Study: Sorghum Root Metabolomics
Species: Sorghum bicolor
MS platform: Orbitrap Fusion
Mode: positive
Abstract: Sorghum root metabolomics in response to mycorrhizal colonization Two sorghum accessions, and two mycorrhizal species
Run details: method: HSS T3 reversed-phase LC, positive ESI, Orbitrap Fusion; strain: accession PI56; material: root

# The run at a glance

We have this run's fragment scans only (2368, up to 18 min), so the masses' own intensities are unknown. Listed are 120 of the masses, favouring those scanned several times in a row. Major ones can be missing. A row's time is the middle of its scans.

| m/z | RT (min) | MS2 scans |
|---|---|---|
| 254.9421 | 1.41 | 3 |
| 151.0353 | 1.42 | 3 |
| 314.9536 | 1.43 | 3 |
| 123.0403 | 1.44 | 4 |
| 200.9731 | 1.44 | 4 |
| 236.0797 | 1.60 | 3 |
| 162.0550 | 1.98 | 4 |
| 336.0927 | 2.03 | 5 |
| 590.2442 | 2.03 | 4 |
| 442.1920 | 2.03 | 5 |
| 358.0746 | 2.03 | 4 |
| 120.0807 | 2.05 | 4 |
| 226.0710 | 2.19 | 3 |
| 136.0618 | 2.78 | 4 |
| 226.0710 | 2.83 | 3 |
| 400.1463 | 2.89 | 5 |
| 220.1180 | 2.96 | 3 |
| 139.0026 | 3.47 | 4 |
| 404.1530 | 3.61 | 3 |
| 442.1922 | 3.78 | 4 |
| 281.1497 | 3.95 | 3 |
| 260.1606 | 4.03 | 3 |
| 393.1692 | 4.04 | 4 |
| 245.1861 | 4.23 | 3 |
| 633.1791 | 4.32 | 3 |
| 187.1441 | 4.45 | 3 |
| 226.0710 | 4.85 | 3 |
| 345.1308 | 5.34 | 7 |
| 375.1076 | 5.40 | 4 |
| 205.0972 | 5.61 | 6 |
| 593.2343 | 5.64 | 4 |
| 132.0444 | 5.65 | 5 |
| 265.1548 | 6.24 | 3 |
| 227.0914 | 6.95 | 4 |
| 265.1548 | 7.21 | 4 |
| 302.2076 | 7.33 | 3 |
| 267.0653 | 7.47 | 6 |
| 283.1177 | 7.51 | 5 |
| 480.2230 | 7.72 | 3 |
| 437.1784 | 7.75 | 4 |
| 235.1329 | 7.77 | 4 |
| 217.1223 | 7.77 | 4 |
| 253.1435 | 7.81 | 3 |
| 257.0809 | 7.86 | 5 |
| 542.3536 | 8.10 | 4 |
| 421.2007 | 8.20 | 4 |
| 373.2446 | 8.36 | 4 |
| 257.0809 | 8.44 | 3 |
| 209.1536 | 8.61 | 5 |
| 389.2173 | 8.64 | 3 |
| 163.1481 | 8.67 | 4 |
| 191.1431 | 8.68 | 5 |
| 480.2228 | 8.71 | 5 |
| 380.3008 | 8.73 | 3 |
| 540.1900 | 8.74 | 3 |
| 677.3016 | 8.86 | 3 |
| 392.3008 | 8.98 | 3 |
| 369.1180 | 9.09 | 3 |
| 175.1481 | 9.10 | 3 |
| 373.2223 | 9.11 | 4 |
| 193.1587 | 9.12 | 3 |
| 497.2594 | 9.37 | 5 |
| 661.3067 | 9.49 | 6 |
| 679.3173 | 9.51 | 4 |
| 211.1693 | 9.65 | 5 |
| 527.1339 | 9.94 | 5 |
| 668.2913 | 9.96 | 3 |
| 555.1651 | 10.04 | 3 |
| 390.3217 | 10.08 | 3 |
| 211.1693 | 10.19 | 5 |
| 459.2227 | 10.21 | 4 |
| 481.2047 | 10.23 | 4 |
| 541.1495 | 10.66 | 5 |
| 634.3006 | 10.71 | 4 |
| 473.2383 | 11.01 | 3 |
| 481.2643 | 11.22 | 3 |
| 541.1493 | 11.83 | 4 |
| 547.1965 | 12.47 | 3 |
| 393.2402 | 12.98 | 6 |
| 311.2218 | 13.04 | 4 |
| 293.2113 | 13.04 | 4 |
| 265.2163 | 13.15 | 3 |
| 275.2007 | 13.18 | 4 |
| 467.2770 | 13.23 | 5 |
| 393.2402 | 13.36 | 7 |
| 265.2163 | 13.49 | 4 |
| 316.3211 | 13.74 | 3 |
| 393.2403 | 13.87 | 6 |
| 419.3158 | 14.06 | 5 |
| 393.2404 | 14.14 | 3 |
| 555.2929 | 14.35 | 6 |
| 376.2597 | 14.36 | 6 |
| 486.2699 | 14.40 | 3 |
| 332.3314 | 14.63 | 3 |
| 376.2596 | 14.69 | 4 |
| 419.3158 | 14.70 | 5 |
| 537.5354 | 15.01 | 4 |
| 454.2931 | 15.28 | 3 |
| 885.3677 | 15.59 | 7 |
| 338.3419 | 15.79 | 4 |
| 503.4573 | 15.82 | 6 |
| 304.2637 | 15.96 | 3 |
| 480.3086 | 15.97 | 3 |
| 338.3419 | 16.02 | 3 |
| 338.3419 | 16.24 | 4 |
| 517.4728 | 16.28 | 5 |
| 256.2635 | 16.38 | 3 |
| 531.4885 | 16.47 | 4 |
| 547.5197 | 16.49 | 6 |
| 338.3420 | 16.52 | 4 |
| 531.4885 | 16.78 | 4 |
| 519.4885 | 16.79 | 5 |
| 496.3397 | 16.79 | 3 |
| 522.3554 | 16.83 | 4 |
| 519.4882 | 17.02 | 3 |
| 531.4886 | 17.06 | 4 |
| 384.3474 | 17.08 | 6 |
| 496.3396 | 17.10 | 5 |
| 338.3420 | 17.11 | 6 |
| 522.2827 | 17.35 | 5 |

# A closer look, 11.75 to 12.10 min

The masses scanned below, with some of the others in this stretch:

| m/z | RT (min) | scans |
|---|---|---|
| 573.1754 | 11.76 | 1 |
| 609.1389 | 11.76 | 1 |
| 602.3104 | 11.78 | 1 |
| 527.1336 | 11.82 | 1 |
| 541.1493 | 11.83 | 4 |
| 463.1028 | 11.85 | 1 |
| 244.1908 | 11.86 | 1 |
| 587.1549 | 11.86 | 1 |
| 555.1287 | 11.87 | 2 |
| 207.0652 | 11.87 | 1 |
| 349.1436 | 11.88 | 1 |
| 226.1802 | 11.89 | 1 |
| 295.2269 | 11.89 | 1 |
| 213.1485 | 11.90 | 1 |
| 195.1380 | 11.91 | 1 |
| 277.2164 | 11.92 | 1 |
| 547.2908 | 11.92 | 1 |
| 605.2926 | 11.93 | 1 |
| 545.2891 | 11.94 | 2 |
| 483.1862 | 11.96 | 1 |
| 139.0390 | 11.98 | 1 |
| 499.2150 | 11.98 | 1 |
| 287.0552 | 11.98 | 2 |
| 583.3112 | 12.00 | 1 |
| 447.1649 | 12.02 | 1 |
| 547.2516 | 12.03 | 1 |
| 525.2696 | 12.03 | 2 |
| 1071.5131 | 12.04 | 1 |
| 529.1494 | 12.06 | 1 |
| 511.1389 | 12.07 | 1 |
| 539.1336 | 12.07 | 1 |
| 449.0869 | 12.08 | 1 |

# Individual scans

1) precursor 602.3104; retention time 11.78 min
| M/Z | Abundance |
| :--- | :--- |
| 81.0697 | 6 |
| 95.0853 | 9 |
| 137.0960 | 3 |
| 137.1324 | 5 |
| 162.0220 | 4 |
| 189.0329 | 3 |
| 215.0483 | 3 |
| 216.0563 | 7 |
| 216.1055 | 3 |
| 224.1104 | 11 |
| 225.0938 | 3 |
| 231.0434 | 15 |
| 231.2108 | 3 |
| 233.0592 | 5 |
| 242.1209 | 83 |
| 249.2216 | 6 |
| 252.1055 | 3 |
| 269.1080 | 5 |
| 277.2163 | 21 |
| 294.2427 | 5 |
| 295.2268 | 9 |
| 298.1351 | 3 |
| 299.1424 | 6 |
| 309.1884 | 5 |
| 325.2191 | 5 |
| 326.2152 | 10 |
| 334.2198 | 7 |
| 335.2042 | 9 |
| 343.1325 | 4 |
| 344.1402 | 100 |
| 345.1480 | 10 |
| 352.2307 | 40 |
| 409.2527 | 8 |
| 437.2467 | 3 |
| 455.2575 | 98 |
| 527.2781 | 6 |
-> By mass alone: 137.1324 C10H17+, 95.0853 C7H11+, 81.0697 C6H9+.

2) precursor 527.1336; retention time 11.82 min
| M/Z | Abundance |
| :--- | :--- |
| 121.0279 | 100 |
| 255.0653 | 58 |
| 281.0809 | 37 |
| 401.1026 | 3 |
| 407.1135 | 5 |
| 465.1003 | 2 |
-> Tentative composition C30H23O9+.
Peak formulas, by exact mass: 121.0279 = C7H5O2+ | 255.0653 = C15H11O4+ | 281.0809 = C17H13O4+

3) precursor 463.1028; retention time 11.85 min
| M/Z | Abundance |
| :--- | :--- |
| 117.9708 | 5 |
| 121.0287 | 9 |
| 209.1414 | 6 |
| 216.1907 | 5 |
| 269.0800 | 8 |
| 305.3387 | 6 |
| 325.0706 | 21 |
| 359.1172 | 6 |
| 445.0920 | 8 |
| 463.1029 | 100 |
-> Tentative composition C25H19O9+.
Peak formulas, by exact mass: 121.0287 = C7H5O2+ | 269.0800 = C16H13O4+ | 325.0706 = C18H13O6+ | 463.1029 = C25H19O9+ precursor

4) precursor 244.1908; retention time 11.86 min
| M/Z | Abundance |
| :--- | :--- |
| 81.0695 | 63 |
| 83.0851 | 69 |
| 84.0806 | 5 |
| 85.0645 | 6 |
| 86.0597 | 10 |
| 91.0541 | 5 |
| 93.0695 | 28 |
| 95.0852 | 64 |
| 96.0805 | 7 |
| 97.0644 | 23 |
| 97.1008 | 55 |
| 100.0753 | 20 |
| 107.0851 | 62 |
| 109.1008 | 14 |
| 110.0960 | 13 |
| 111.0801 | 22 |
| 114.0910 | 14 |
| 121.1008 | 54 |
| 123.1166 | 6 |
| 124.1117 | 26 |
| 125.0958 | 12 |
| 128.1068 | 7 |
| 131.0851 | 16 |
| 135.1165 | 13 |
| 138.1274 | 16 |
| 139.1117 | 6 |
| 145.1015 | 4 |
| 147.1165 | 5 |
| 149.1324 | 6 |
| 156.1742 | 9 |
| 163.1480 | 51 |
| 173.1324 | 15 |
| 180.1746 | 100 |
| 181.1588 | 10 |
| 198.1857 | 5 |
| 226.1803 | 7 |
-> Composition C13H26NO3+; not identified further. Likely class: Fatty Acyls.
Peak formulas, by exact mass: 81.0695 = C6H9+ | 83.0851 = C6H11+ | 84.0806 = C5H10N+ | 85.0645 = C5H9O+ | 86.0597 = C4H8NO+ | 91.0541 = C7H7+ | 93.0695 = C7H9+ | 95.0852 = C7H11+ | 96.0805 = C6H10N+ | 97.0644 = C6H9O+ | 97.1008 = C7H13+ | 100.0753 = C5H10NO+ | 107.0851 = C8H11+ | 109.1008 = C8H13+ | 110.0960 = C7H12N+ | 111.0801 = C7H11O+ | 114.0910 = C6H12NO+ | 121.1008 = C9H13+ | 123.1166 = C9H15+ | 124.1117 = C8H14N+ | 125.0958 = C8H13O+ | 128.1068 = C7H14NO+ | 131.0851 = C10H11+ | 135.1165 = C10H15+ | 138.1274 = C9H16N+ | 139.1117 = C9H15O+ | 145.1015 = C11H13+ | 147.1165 = C11H15+ | 149.1324 = C11H17+ | 156.1742 = C10H22N+ loss of C3H4O3 | 163.1480 = C12H19+ | 173.1324 = C13H17+ | 180.1746 = C12H22N+ loss of CH2O2 + H2O | 181.1588 = C12H21O+ loss of CH5NO2 | 226.1803 = C13H24NO2+ loss of H2O

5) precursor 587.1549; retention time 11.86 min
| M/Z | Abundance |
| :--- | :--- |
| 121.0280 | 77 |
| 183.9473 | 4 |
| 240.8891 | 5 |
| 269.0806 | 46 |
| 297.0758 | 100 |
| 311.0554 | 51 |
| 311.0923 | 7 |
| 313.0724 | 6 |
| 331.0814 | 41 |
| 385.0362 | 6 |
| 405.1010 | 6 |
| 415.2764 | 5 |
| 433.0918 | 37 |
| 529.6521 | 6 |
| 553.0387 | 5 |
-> Tentative composition C32H27O11+. This ion alone may not settle the call.
Peak formulas, by exact mass: 121.0280 = C7H5O2+ | 269.0806 = C16H13O4+ | 297.0758 = C17H13O5+ | 433.0918 = C24H17O8+

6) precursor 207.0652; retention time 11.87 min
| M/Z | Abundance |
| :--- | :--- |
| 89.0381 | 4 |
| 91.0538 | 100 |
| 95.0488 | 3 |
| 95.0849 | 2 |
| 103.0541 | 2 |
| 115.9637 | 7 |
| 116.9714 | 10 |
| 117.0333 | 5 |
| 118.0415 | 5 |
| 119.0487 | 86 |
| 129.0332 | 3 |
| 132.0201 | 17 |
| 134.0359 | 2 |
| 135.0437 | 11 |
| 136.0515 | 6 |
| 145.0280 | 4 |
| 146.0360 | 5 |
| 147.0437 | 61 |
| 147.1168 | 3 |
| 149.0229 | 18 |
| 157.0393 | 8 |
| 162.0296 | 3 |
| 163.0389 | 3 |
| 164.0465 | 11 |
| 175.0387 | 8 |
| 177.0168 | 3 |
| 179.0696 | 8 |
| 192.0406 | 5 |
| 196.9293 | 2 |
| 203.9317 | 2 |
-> Putatively Sinapic acid (C11H12O5, [M+H-H2O]+): COc1cc(C=CC(=O)O)cc(OC)c1O.
Peak formulas, by exact mass: 89.0381 = C7H5+ | 91.0538 = C7H7+ benzyl/tropylium | 103.0541 = C8H7+ | 117.0333 = C8H5O+ loss of C3H6O3 | 119.0487 = C8H7O+ loss of C3H4O3 | 129.0332 = C9H5O+ loss of C2H6O3 | 135.0437 = C8H7O2+ loss of C3H4O2 | 145.0280 = C9H5O2+ loss of C2H6O2 | 147.0437 = C9H7O2+ coumaroyl acylium | 149.0229 = C8H5O3+ loss of C3H6O | 163.0389 = C9H7O3+ caffeoyl acylium | 164.0465 = C9H8O3+• | 175.0387 = C10H7O3+ loss of CH4O | 177.0168 = C9H5O4+ loss of C2H6 | 179.0696 = C10H11O3+ loss of CO

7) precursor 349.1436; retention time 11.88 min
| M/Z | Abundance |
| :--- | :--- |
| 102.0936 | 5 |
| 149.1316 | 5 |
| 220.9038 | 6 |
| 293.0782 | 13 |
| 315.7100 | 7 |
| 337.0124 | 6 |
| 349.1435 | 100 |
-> Tentative composition C22H21O4+. This scan alone may not settle the call.

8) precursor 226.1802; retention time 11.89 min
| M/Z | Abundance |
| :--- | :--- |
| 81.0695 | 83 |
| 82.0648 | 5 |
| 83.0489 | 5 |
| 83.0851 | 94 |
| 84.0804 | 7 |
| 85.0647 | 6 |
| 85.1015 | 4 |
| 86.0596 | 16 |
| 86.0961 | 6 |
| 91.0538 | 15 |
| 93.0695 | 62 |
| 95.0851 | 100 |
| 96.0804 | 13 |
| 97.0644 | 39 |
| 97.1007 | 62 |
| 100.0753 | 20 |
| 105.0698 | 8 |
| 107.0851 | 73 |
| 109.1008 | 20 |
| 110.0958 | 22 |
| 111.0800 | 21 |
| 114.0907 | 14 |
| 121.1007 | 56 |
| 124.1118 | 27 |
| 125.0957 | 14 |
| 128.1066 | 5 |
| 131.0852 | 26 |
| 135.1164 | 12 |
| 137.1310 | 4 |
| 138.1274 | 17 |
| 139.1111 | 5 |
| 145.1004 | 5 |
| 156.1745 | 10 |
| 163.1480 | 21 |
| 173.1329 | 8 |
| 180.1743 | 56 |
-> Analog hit: Brassylic acid | O=C(O)CCCCCCCCCCCC(=O)O | [M+H-H2O]+ | delta -0.9840 | +HN -O. 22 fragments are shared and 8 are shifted. That gives C13H24NO2+. Most simply O replaced by NH (such as acid to amide), position undetermined. The formula is firmer than the structure.
Peak formulas, by exact mass: 81.0695 = C6H9+ | 82.0648 = C5H8N+ | 83.0489 = C5H7O+ | 83.0851 = C6H11+ | 84.0804 = C5H10N+ | 85.0647 = C5H9O+ | 85.1015 = C6H13+ | 91.0538 = C7H7+ | 93.0695 = C7H9+ | 95.0851 = C7H11+ | 96.0804 = C6H10N+ | 97.0644 = C6H9O+ | 97.1007 = C7H13+ | 100.0753 = C5H10NO+ | 105.0698 = C8H9+ | 107.0851 = C8H11+ | 109.1008 = C8H13+ | 110.0958 = C7H12N+ | 111.0800 = C7H11O+ | 114.0907 = C6H12NO+ | 121.1007 = C9H13+ | 124.1118 = C8H14N+ | 125.0957 = C8H13O+ | 128.1066 = C7H14NO+ loss of C6H10O | 131.0852 = C10H11+ | 135.1164 = C10H15+ loss of C3H9NO2 | 138.1274 = C9H16N+ loss of C4H8O2 | 139.1111 = C9H15O+ loss of C4H9NO | 145.1004 = C11H13+ | 163.1480 = C12H19+ loss of CH5NO2 | 173.1329 = C13H17+ loss of 2 H2O + NH3 | 180.1743 = C12H22N+ loss of CH2O2

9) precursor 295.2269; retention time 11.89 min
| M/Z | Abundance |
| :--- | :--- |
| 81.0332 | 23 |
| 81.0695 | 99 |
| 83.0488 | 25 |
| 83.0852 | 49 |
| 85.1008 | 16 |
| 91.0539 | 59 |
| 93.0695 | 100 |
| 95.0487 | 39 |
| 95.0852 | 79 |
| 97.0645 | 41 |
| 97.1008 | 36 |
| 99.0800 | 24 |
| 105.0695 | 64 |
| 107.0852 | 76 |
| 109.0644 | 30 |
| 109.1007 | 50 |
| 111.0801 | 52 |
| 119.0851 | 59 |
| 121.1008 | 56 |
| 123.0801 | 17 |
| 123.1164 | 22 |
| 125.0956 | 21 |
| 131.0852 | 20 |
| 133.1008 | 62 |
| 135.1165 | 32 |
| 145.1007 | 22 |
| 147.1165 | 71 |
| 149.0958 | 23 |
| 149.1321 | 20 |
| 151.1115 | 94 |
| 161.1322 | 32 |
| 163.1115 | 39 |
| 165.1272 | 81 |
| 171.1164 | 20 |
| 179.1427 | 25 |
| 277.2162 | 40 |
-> Composition C18H31O3+; not identified further.
Peak formulas, by exact mass: 81.0332 = C5H5O+ | 81.0695 = C6H9+ | 83.0488 = C5H7O+ | 83.0852 = C6H11+ | 85.1008 = C6H13+ | 91.0539 = C7H7+ | 93.0695 = C7H9+ | 95.0487 = C6H7O+ | 95.0852 = C7H11+ | 97.0645 = C6H9O+ | 97.1008 = C7H13+ | 99.0800 = C6H11O+ | 105.0695 = C8H9+ | 107.0852 = C8H11+ | 109.0644 = C7H9O+ | 109.1007 = C8H13+ | 111.0801 = C7H11O+ | 119.0851 = C9H11+ | 121.1008 = C9H13+ | 123.0801 = C8H11O+ | 123.1164 = C9H15+ | 125.0956 = C8H13O+ | 131.0852 = C10H11+ | 133.1008 = C10H13+ | 135.1165 = C10H15+ | 145.1007 = C11H13+ | 147.1165 = C11H15+ | 149.0958 = C10H13O+ | 149.1321 = C11H17+ | 151.1115 = C10H15O+ | 161.1322 = C12H17+ | 163.1115 = C11H15O+ | 165.1272 = C11H17O+ | 179.1427 = C12H19O+ | 277.2162 = C18H29O2+ loss of H2O

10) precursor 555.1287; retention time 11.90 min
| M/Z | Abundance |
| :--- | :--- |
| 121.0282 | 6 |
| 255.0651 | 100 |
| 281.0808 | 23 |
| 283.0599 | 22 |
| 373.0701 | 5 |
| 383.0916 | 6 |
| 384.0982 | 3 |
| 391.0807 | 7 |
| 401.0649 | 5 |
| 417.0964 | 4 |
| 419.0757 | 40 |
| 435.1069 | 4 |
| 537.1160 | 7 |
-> Ion C31H23O10+, likely [M+H]+ of C31H22O10; structure open.
Peak formulas, by exact mass: 121.0282 = C7H5O2+ | 255.0651 = C15H11O4+ | 281.0808 = C17H13O4+ | 283.0599 = C16H11O5+ | 373.0701 = C22H13O6+ | 391.0807 = C22H15O7+ | 401.0649 = C23H13O7+ | 417.0964 = C24H17O7+ | 419.0757 = C23H15O8+ | 537.1160 = C31H21O9+ loss of H2O

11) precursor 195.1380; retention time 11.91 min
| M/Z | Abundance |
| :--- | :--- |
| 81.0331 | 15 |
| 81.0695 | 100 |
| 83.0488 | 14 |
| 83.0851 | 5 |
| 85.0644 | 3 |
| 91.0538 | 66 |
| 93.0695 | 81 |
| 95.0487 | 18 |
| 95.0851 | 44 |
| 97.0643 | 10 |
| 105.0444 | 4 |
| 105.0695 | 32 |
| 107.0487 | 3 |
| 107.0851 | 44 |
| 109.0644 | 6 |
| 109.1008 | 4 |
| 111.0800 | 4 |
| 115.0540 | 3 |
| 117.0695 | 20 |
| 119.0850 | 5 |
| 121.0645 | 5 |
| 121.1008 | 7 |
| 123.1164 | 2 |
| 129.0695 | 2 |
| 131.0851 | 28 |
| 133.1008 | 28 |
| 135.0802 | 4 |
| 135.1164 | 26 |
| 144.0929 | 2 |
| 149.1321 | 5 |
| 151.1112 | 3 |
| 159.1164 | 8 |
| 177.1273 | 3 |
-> Composition C12H19O2+; not identified further.
Peak formulas, by exact mass: 81.0331 = C5H5O+ | 81.0695 = C6H9+ | 83.0488 = C5H7O+ | 83.0851 = C6H11+ | 91.0538 = C7H7+ | 93.0695 = C7H9+ | 95.0487 = C6H7O+ | 95.0851 = C7H11+ | 97.0643 = C6H9O+ loss of C6H10O | 105.0695 = C8H9+ loss of C4H10O2 | 107.0851 = C8H11+ loss of C4H8O2 | 109.0644 = C7H9O+ loss of C5H10O | 111.0800 = C7H11O+ loss of C5H8O | 117.0695 = C9H9+ | 119.0850 = C9H11+ loss of C3H8O2 | 121.0645 = C8H9O+ loss of C4H10O | 121.1008 = C9H13+ loss of C3H6O2 | 131.0851 = C10H11+ | 133.1008 = C10H13+ loss of C2H6O2 | 135.0802 = C9H11O+ loss of C3H8O | 135.1164 = C10H15+ loss of C2H4O2 | 149.1321 = C11H17+ loss of CH2O2 | 159.1164 = C12H15+ loss of 2 H2O

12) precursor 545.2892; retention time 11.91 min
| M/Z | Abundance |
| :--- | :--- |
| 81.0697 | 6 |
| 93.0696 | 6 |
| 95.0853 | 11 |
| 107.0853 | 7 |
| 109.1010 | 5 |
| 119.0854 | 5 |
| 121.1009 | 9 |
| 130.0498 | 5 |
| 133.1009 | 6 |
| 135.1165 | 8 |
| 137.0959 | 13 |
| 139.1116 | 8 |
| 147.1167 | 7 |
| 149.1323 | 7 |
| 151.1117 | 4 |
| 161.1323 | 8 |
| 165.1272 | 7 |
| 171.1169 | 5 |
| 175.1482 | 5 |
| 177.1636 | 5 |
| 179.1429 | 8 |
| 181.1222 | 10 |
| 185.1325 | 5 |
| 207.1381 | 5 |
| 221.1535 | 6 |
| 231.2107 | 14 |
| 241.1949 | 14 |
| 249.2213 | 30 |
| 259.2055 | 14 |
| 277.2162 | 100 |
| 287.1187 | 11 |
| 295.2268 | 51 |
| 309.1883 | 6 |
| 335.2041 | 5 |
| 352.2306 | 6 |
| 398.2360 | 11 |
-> Tentative composition C26H45N2O8S+.
Peak formulas, by exact mass: 81.0697 = C6H9+ | 93.0696 = C7H9+ | 95.0853 = C7H11+ | 107.0853 = C8H11+ | 109.1010 = C8H13+ | 119.0854 = C9H11+ | 121.1009 = C9H13+ | 130.0498 = C5H8NO3+ | 133.1009 = C10H13+ | 135.1165 = C10H15+ | 137.0959 = C9H13O+ | 139.1116 = C9H15O+ | 147.1167 = C11H15+ | 149.1323 = C11H17+ | 151.1117 = C10H15O+ | 161.1323 = C12H17+ | 165.1272 = C11H17O+ | 171.1169 = C13H15+ | 175.1482 = C13H19+ | 177.1636 = C13H21+ | 179.1429 = C12H19O+ | 181.1222 = C11H17O2+ | 185.1325 = C14H17+ | 207.1381 = C13H19O2+ | 221.1535 = C14H21O2+ | 231.2107 = C17H27+ | 241.1949 = C18H25+ | 249.2213 = C17H29O+ | 259.2055 = C18H27O+ | 277.2162 = C18H29O2+ | 287.1187 = C13H21NO4S+• | 295.2268 = C18H31O3+ | 309.1883 = C18H29O2S+

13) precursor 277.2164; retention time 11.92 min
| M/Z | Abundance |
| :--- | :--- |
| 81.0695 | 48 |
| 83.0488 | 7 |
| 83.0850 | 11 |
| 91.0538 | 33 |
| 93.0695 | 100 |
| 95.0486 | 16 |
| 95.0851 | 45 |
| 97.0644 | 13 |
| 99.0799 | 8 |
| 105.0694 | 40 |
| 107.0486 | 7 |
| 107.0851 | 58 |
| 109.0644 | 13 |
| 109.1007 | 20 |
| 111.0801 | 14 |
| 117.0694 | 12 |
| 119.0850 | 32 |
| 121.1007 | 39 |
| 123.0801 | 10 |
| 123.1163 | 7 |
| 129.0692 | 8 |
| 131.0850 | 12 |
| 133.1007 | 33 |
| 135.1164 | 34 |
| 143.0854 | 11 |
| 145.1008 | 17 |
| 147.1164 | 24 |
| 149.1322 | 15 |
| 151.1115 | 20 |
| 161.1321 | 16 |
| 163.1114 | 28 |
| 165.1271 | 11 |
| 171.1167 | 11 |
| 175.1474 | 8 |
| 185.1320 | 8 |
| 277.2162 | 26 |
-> Composition C18H29O2+; not identified further.
Peak formulas, by exact mass: 81.0695 = C6H9+ | 83.0488 = C5H7O+ | 83.0850 = C6H11+ | 91.0538 = C7H7+ | 93.0695 = C7H9+ | 95.0486 = C6H7O+ | 95.0851 = C7H11+ | 97.0644 = C6H9O+ | 99.0799 = C6H11O+ | 105.0694 = C8H9+ | 107.0486 = C7H7O+ | 107.0851 = C8H11+ | 109.0644 = C7H9O+ | 109.1007 = C8H13+ | 111.0801 = C7H11O+ | 117.0694 = C9H9+ | 119.0850 = C9H11+ | 121.1007 = C9H13+ | 123.0801 = C8H11O+ | 123.1163 = C9H15+ | 129.0692 = C10H9+ | 131.0850 = C10H11+ | 133.1007 = C10H13+ | 135.1164 = C10H15+ | 143.0854 = C11H11+ | 145.1008 = C11H13+ | 147.1164 = C11H15+ | 149.1322 = C11H17+ | 151.1115 = C10H15O+ | 161.1321 = C12H17+ | 163.1114 = C11H15O+ | 165.1271 = C11H17O+ | 175.1474 = C13H19+ | 277.2162 = C18H29O2+ precursor

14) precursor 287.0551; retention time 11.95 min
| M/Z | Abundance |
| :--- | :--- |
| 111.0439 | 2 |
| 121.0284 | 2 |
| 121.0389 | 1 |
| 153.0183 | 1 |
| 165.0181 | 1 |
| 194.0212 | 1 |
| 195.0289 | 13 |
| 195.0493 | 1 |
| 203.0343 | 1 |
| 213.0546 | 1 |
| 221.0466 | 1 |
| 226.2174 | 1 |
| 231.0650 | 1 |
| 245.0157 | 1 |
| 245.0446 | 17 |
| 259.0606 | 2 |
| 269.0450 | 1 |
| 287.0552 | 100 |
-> Composition C15H11O6+; not identified further.
Peak formulas, by exact mass: 121.0284 = C7H5O2+ | 153.0183 = C7H5O4+ | 165.0181 = C8H5O4+ | 195.0289 = C9H7O5+ loss of C6H4O | 231.0650 = C13H11O4+ loss of C2O2 | 245.0446 = C13H9O5+ loss of C2H2O | 287.0552 = C15H11O6+ precursor

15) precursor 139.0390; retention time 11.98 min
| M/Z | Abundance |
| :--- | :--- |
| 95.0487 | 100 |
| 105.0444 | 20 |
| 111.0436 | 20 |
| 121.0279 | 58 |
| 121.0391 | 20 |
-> Ion C7H7O3+, likely [M+H]+ of C7H6O3; structure open. Likely class: Benzene and substituted derivatives.
Peak formulas, by exact mass: 95.0487 = C6H7O+ loss of CO2 | 111.0436 = C6H7O2+ loss of CO | 121.0279 = C7H5O2+ loss of H2O
Candidates for C7H6O3 [M+H]+, with the chance of each: 23% 4-Hydroxybenzoic acid, O=C(O)c1ccc(O)cc1 | 12% 3-hydroxybenzoic acid, O=C(O)c1cccc(O)c1 | 3% Salicylic acid, O=C(O)c1ccccc1O | 62% none of these

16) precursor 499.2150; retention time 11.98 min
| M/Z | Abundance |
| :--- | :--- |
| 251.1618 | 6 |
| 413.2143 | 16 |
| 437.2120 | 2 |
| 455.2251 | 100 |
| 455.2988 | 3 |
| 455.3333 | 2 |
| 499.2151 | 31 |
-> Ion C22H36NaO11+, likely [M+Na]+ of C22H36O11; structure open.
Peak formulas, by exact mass: 251.1618 = C13H24NaO3+ | 413.2143 = C19H34NaO8+ loss of C3H2O3 | 455.2251 = C21H36NaO9+ loss of CO2 | 499.2151 = C22H36NaO11+ precursor

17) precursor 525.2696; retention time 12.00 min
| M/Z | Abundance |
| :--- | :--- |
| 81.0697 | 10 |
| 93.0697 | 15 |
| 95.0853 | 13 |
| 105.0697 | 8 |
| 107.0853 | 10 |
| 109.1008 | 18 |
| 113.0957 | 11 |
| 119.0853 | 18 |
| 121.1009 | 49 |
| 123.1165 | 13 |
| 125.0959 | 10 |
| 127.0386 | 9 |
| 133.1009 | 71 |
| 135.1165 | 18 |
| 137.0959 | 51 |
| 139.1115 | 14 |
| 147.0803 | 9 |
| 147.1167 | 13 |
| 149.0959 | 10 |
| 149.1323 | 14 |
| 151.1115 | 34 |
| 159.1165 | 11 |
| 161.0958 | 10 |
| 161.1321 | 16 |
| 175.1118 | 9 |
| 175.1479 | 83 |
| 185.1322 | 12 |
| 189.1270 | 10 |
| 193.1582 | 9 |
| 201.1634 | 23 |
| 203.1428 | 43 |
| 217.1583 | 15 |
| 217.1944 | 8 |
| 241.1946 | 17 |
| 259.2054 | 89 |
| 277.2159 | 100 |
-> Composition C27H41O10+; not identified further.
Peak formulas, by exact mass: 81.0697 = C6H9+ | 93.0697 = C7H9+ | 95.0853 = C7H11+ | 105.0697 = C8H9+ | 107.0853 = C8H11+ | 109.1008 = C8H13+ | 113.0957 = C7H13O+ | 119.0853 = C9H11+ | 121.1009 = C9H13+ | 123.1165 = C9H15+ | 125.0959 = C8H13O+ | 127.0386 = C6H7O3+ | 133.1009 = C10H13+ | 135.1165 = C10H15+ | 137.0959 = C9H13O+ | 139.1115 = C9H15O+ | 147.0803 = C10H11O+ | 147.1167 = C11H15+ | 149.0959 = C10H13O+ | 149.1323 = C11H17+ | 151.1115 = C10H15O+ | 159.1165 = C12H15+ | 161.0958 = C11H13O+ | 161.1321 = C12H17+ | 175.1118 = C12H15O+ | 175.1479 = C13H19+ | 185.1322 = C14H17+ | 189.1270 = C13H17O+ | 193.1582 = C13H21O+ | 201.1634 = C15H21+ | 203.1428 = C14H19O+ | 217.1583 = C15H21O+ | 217.1944 = C16H25+ | 241.1946 = C18H25+ | 259.2054 = C18H27O+ | 277.2159 = C18H29O2+

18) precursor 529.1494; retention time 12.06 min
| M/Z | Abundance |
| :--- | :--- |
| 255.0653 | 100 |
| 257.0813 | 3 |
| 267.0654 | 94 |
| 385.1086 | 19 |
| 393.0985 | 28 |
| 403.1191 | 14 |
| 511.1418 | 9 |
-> Ion C30H25O9+, likely [M+H]+ of C30H24O9; structure open.
Peak formulas, by exact mass: 255.0653 = C15H11O4+ | 267.0654 = C16H11O4+
Candidates for C30H24O9 [M+H]+, with the chance of each: 26% Mahuannin D, Oc1ccc(C2Oc3c(c(O)cc4c3C3CC(c5ccc(O)cc5)(Oc5cc(O)cc(O)c53)O4)CC2O)cc1 | 6% Oc1ccc(C2Oc3c(cc(O)c4c3C3CC(c5ccc(O)cc5)(Oc5cc(O)cc(O)c53)O4)CC2O)cc1 (in silico) | 68% none of these

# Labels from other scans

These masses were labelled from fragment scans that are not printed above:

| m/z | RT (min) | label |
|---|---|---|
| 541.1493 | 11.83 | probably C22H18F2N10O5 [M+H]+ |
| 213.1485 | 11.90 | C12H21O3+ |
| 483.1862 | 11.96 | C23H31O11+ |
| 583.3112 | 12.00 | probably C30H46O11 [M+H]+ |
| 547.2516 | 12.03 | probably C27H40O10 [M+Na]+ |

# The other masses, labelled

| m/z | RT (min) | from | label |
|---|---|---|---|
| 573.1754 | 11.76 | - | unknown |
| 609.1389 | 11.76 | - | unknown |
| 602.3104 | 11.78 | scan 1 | unknown |
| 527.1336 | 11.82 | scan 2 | tentatively C30H23O9+ |
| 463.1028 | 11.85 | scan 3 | tentatively C25H19O9+ |
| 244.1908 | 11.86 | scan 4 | C13H26NO3+ |
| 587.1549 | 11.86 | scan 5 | tentatively C32H27O11+ |
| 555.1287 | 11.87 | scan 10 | probably C31H22O10 [M+H]+ |
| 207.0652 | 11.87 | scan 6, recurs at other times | putatively Sinapic acid, C11H12O5 [M+H-H2O]+ (perhaps background, or a peak's tail) |
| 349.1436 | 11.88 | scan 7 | tentatively C22H21O4+ |
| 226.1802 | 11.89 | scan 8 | C13H24NO2+ |
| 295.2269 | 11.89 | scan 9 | C18H31O3+ |
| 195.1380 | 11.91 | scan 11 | C12H19O2+ |
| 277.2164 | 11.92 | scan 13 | C18H29O2+ |
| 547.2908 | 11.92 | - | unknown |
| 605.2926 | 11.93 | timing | probably [M+Na]+ of the molecule that gives 583.3112 (C30H46O11) |
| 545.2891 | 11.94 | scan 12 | tentatively C26H45N2O8S+ |
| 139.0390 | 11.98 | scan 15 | probably C7H6O3 [M+H]+ |
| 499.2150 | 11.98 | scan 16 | probably C22H36O11 [M+Na]+ |
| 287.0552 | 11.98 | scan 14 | C15H11O6+ |
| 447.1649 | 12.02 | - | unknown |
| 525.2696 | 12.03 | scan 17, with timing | probably [M+H]+ of the molecule that gives 547.2516 (C27H40O10) |
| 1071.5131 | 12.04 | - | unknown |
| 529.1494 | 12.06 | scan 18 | probably C30H24O9 [M+H]+ |
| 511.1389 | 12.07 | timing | probably [M+H-H2O]+ of the molecule that gives 529.1494 (C30H24O9) |
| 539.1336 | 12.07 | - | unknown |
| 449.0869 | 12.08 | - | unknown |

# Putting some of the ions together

- At 12.00 min, 2 masses probably come from one molecule, C30H46O11: 583.3112 [M+H]+ and 605.2926 [M+Na]+.
- At 12.03 min, 2 masses probably come from one molecule, C27H40O10: 547.2516 [M+Na]+ and 525.2696 [M+H]+.
- At 12.06 min, 2 masses probably come from one molecule, C30H24O9: 529.1494 [M+H]+ and 511.1389 [M+H-H2O]+.